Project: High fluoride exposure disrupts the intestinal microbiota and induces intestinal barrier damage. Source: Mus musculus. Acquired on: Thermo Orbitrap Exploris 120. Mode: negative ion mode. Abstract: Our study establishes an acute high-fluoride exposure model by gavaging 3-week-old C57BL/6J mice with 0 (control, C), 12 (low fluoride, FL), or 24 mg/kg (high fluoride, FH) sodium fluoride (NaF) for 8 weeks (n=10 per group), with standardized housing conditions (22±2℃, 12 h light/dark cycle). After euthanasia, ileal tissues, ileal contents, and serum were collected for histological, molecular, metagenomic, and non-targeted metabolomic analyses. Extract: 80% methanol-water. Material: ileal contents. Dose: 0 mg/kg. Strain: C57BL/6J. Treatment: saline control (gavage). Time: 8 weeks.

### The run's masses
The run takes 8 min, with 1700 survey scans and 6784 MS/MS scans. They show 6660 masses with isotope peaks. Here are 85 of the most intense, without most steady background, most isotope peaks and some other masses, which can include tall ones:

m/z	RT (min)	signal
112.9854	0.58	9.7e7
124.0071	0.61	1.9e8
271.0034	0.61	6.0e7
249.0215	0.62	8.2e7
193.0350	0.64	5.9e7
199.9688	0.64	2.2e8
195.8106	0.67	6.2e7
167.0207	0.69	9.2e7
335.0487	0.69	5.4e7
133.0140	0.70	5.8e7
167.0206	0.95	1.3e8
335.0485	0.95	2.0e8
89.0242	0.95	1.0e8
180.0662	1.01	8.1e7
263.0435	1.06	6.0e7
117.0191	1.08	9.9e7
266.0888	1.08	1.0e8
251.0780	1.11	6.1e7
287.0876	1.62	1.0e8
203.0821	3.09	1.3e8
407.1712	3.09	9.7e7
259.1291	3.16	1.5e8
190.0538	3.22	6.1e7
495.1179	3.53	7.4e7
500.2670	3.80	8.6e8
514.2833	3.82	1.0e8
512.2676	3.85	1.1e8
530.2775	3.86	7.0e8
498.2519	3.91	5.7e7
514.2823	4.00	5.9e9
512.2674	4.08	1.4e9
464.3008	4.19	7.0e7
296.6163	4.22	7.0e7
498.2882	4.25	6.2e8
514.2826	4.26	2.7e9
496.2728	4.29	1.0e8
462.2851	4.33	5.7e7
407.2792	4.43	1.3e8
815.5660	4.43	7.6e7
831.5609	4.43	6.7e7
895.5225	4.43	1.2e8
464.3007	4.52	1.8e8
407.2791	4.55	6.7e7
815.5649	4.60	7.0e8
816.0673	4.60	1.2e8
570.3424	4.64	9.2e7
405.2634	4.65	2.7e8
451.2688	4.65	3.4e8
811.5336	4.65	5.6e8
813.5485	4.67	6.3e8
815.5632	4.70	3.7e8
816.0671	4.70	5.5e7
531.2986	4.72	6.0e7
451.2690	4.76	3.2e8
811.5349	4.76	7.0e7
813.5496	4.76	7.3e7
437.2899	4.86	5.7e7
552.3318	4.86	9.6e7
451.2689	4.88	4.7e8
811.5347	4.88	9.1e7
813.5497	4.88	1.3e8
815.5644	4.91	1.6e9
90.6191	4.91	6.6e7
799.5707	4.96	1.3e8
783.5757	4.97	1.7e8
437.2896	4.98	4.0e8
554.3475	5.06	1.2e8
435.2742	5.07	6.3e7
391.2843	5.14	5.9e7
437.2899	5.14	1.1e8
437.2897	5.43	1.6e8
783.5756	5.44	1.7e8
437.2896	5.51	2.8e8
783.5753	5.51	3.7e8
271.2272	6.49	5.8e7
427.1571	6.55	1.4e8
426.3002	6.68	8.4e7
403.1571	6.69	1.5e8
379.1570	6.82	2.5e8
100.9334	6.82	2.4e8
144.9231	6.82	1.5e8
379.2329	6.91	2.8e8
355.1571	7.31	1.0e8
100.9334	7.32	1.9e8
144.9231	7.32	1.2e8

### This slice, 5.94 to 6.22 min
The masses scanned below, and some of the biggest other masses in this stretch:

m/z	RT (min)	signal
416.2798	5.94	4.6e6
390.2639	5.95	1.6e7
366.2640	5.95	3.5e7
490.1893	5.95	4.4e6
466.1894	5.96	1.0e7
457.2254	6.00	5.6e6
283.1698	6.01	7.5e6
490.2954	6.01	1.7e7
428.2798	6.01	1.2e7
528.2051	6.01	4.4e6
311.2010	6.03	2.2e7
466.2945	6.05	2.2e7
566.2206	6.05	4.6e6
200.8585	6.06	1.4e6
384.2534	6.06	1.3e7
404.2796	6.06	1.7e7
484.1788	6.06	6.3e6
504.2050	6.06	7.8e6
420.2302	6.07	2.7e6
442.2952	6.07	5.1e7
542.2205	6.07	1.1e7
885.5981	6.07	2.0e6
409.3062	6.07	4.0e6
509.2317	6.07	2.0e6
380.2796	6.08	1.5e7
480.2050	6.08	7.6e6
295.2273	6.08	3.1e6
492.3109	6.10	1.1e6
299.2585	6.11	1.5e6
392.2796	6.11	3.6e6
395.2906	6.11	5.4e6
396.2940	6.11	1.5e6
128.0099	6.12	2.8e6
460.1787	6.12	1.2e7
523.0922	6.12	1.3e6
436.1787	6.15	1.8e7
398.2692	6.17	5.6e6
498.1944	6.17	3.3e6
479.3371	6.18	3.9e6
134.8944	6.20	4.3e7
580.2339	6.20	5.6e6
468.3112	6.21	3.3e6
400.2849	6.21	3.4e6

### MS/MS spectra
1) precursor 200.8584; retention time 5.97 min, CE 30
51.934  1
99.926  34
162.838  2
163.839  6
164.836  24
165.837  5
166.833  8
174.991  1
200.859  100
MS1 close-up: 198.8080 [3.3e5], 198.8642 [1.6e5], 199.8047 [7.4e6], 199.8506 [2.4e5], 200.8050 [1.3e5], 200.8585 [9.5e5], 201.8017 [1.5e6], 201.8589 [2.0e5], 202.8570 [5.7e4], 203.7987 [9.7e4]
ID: Reads as inorganic or metal-containing ion.

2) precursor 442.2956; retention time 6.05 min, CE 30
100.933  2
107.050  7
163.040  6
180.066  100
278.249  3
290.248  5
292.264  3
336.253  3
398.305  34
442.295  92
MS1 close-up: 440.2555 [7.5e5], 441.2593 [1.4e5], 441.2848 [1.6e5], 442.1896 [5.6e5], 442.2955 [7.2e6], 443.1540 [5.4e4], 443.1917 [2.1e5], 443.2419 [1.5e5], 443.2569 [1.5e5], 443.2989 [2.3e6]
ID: Ion formula C27H40NO4-; adduct and structure open.
Fragment ions: 107.050 C7H7O-; 163.040 C9H7O3-; 180.066 C9H10NO3-; 290.248 C19H32NO-; 398.305 C26H40NO2- (loss of CO2); 442.295 C27H40NO4- precursor

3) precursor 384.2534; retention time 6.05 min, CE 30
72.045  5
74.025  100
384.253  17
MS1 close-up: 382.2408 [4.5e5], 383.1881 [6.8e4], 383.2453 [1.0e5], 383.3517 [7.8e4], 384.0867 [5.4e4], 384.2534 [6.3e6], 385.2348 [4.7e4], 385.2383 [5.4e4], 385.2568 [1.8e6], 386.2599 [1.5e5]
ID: Likely the lipid FA 22:6 amide of glycine (C24H35NO3, [M-H]-).
Fragment ions: 72.045 C3H6NO-; 74.025 C2H4NO2-; 384.253 C24H34NO3- precursor

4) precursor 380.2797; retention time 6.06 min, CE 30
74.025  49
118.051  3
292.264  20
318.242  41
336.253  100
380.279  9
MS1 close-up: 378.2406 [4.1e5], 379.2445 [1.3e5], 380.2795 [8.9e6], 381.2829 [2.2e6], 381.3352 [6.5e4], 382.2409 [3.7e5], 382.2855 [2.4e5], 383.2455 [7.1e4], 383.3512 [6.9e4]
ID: Ion formula C22H38NO4-; adduct and structure open. Possibly formed in the source.
Fragment ions: 74.025 C2H4NO2-; 292.264 C19H34NO- (loss of C3H4O3); 318.242 C20H32NO2- (loss of C2H6O2); 336.253 C20H34NO3- (loss of C2H4O); 380.279 C22H38NO4- precursor

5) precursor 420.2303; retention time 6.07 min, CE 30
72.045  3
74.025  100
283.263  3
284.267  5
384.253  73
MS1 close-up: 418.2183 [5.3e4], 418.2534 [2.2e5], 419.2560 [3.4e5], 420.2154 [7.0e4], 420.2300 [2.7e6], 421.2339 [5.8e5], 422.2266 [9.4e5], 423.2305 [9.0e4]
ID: Appears at about the same time as scan 3, and together they fit one molecule, C24H35NO3, as [M-H]- there and [M+Cl]- here. That would make the ion C24H35ClNO3-.
Fragment ions: 74.025 C2H4NO2-; 384.253 C24H34NO3- (loss of HCl)

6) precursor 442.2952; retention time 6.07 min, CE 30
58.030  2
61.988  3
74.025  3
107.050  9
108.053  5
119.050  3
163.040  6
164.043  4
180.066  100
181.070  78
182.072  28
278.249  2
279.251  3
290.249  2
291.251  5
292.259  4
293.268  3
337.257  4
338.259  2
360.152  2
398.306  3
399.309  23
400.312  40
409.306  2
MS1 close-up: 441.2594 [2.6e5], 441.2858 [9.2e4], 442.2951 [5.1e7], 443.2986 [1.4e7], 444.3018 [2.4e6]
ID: A weak lead: FA 18:2 amide of tyrosine, C27H41NO4, [M-H]-. Some main peaks are unassigned, so the spectrum may be mixed.

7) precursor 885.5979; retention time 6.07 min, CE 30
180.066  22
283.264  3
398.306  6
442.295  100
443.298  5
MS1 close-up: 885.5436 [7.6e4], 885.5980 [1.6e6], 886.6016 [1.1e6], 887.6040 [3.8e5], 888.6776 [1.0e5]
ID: Elutes with scan 6, and together they fit one molecule, C27H41NO4, as [M-H]- there and [2M-H]- here. That would make the ion C54H81N2O8-.
Fragment ions: 180.066 C9H10NO3-; 398.306 C26H40NO2-; 442.295 C27H40NO4-

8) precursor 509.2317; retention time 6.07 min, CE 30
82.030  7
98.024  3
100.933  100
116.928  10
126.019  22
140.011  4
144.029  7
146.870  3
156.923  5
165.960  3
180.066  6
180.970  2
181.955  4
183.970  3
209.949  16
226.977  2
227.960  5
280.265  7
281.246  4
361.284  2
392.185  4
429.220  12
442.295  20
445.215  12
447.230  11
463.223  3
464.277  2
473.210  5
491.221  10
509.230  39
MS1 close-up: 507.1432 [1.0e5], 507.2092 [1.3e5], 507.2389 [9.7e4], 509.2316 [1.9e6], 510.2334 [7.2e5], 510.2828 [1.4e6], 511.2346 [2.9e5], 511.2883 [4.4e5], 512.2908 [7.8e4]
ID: Losses from the precursor: CH2O2 + H2O to 445.215.

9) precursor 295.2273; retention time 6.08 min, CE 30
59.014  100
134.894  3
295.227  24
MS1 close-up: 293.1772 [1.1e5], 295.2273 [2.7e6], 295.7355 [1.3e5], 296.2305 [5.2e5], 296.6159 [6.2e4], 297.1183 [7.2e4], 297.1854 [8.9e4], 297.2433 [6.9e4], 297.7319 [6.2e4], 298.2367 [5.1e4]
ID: Ion formula C18H31O3-; adduct and structure open.
Chance of each structure for C18H32O3 [M-H]-: CC(=O)OCCC1C(C)(O)CCC2C(C)(C)CCCC21C 0.10; something else 0.90
Fragment ions: 59.014 C2H3O2-; 295.227 C18H31O3- precursor

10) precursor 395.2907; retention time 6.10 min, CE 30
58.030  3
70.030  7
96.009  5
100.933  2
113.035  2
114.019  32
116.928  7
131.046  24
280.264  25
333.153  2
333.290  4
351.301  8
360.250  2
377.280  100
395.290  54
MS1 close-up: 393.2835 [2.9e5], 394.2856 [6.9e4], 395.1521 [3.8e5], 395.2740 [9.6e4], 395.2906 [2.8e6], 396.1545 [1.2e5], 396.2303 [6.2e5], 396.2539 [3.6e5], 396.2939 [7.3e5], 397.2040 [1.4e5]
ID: Ion formula C22H39N2O4-; adduct and structure open.
Fragment ions: 70.030 C3H4NO-; 96.009 C4H2NO2-; 114.019 C4H4NO3-; 131.046 C4H7N2O3-; 280.264 C18H34NO-; 333.290 C21H37N2O- (loss of CH2O3); 351.301 C21H39N2O2- (loss of CO2); 377.280 C22H37N2O3- (loss of H2O); 395.290 C22H39N2O4- precursor

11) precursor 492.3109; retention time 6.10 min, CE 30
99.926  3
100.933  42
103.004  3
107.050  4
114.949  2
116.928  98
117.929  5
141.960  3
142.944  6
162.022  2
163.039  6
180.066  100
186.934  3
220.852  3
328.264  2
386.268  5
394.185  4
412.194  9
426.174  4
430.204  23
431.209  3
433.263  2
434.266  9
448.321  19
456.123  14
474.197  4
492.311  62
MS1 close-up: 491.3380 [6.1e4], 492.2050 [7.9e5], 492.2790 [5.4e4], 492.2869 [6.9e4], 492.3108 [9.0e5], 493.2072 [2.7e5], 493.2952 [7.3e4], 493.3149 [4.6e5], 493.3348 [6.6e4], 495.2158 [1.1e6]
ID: Best ion formula, uncertain: C31H42NO4-. The spectrum may be mixed.

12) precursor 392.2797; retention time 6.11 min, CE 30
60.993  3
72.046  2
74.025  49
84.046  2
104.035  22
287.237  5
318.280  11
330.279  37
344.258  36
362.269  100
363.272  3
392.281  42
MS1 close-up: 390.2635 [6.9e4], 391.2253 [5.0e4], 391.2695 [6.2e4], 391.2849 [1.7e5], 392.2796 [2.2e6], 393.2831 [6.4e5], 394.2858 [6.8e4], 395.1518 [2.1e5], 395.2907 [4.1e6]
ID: Likely formula C23H39NO4 ([M-H]-, ion C23H38NO4-).
Fragment ions: 74.025 C2H4NO2-; 104.035 C3H6NO3-; 287.237 C20H31O-; 318.280 C21H36NO- (loss of C2H2O3); 330.279 C22H36NO- (loss of CH2O3); 344.258 C22H34NO2- (loss of CH4O2); 362.269 C22H36NO3- (loss of CH2O); 392.281 C23H38NO4- precursor

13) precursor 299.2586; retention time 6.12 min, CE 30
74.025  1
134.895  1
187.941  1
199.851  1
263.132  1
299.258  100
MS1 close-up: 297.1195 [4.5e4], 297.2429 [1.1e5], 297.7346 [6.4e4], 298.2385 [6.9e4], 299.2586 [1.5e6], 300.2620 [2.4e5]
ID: Ion formula C18H35O3-; adduct and structure open.

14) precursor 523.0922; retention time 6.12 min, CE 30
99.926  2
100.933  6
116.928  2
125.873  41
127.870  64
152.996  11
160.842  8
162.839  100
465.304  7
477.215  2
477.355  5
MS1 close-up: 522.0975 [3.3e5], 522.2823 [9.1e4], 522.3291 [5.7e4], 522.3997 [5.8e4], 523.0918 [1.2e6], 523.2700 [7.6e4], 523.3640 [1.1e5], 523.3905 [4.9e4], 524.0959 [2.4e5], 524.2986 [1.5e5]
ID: Reads as inorganic or metal-containing ion.

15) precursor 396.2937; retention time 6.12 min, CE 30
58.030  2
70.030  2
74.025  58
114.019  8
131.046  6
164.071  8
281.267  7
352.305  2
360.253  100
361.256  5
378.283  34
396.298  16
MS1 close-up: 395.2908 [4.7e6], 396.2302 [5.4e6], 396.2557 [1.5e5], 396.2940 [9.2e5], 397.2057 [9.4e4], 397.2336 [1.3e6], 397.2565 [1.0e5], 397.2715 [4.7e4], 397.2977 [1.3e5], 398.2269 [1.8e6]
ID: Likely the lipid FA 18:1 amide of asparagine (C22H40N2O4, [M-H]-). What was isolated is the M+1 isotope of that ion. The spectrum may be mixed.

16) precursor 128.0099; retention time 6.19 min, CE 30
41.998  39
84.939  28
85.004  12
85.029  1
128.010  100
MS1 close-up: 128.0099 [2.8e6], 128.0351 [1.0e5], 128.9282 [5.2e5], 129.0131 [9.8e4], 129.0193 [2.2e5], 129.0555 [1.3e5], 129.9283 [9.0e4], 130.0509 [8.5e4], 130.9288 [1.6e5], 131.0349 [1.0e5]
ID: Ion formula C3H2N3O3-; adduct and structure open.
Fragment ions: 41.998 CNO- (loss of C2H2N2O2); 85.004 C2HN2O2- (loss of HNCO); 128.010 C3H2N3O3- precursor

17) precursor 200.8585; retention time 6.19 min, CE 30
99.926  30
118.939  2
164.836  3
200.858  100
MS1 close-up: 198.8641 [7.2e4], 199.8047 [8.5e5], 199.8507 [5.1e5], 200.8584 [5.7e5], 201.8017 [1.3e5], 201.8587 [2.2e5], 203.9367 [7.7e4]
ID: Reads as inorganic or metal-containing ion. A better scan would help confirm this.

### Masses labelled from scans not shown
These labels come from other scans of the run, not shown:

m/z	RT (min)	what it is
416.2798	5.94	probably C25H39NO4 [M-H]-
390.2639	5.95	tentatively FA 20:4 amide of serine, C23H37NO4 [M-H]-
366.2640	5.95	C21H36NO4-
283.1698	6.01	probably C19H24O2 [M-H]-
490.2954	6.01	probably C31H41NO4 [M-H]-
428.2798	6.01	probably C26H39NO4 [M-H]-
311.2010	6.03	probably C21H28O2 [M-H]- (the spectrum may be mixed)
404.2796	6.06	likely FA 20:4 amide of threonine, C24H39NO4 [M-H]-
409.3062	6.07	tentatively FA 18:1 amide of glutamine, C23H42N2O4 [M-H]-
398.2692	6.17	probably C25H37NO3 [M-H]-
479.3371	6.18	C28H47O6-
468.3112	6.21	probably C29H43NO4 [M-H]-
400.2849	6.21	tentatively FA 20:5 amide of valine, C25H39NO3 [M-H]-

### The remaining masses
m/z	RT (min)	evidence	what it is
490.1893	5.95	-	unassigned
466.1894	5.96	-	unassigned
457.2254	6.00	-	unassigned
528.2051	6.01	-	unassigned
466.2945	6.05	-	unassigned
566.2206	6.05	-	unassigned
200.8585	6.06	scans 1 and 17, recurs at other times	probably an inorganic or metal-containing ion (perhaps background, or a peak's tail)
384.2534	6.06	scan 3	likely FA 22:6 amide of glycine, C24H35NO3 [M-H]-
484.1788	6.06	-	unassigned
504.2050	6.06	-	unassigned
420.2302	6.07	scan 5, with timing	probably [M+Cl]- of the molecule that gives 384.2534 (likely FA 22:6 amide of glycine)
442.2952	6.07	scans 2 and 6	tentatively FA 18:2 amide of tyrosine, C27H41NO4 [M-H]- (the spectrum may be mixed)
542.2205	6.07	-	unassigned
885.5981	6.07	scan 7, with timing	probably [2M-H]- of the molecule that gives 442.2952 (tentatively FA 18:2 amide of tyrosine)
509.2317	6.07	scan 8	unassigned
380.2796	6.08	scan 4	C22H38NO4-
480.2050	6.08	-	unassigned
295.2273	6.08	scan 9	C18H31O3-
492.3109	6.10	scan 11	tentatively C31H42NO4- (the spectrum may be mixed)
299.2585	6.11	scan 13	probably C18H35O3-
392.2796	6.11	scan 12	probably C23H39NO4 [M-H]-
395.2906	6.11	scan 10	C22H39N2O4-
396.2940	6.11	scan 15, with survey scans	probably an isotope peak of 395.2906
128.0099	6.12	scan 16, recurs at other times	C3H2N3O3- (perhaps background, or a peak's tail)
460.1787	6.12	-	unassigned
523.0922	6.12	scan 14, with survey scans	probably an isotope peak of 521.0950
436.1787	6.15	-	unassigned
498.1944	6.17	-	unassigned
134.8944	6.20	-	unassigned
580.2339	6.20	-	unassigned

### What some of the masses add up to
- At 6.06 min, 2 masses probably come from one molecule, likely FA 22:6 amide of glycine (C24H35NO3): 384.2534 [M-H]- and 420.2302 [M+Cl]-.
- At 6.07 min, 2 masses probably come from one molecule, tentatively FA 18:2 amide of tyrosine (C27H41NO4): 442.2952 [M-H]- and 885.5981 [2M-H]-.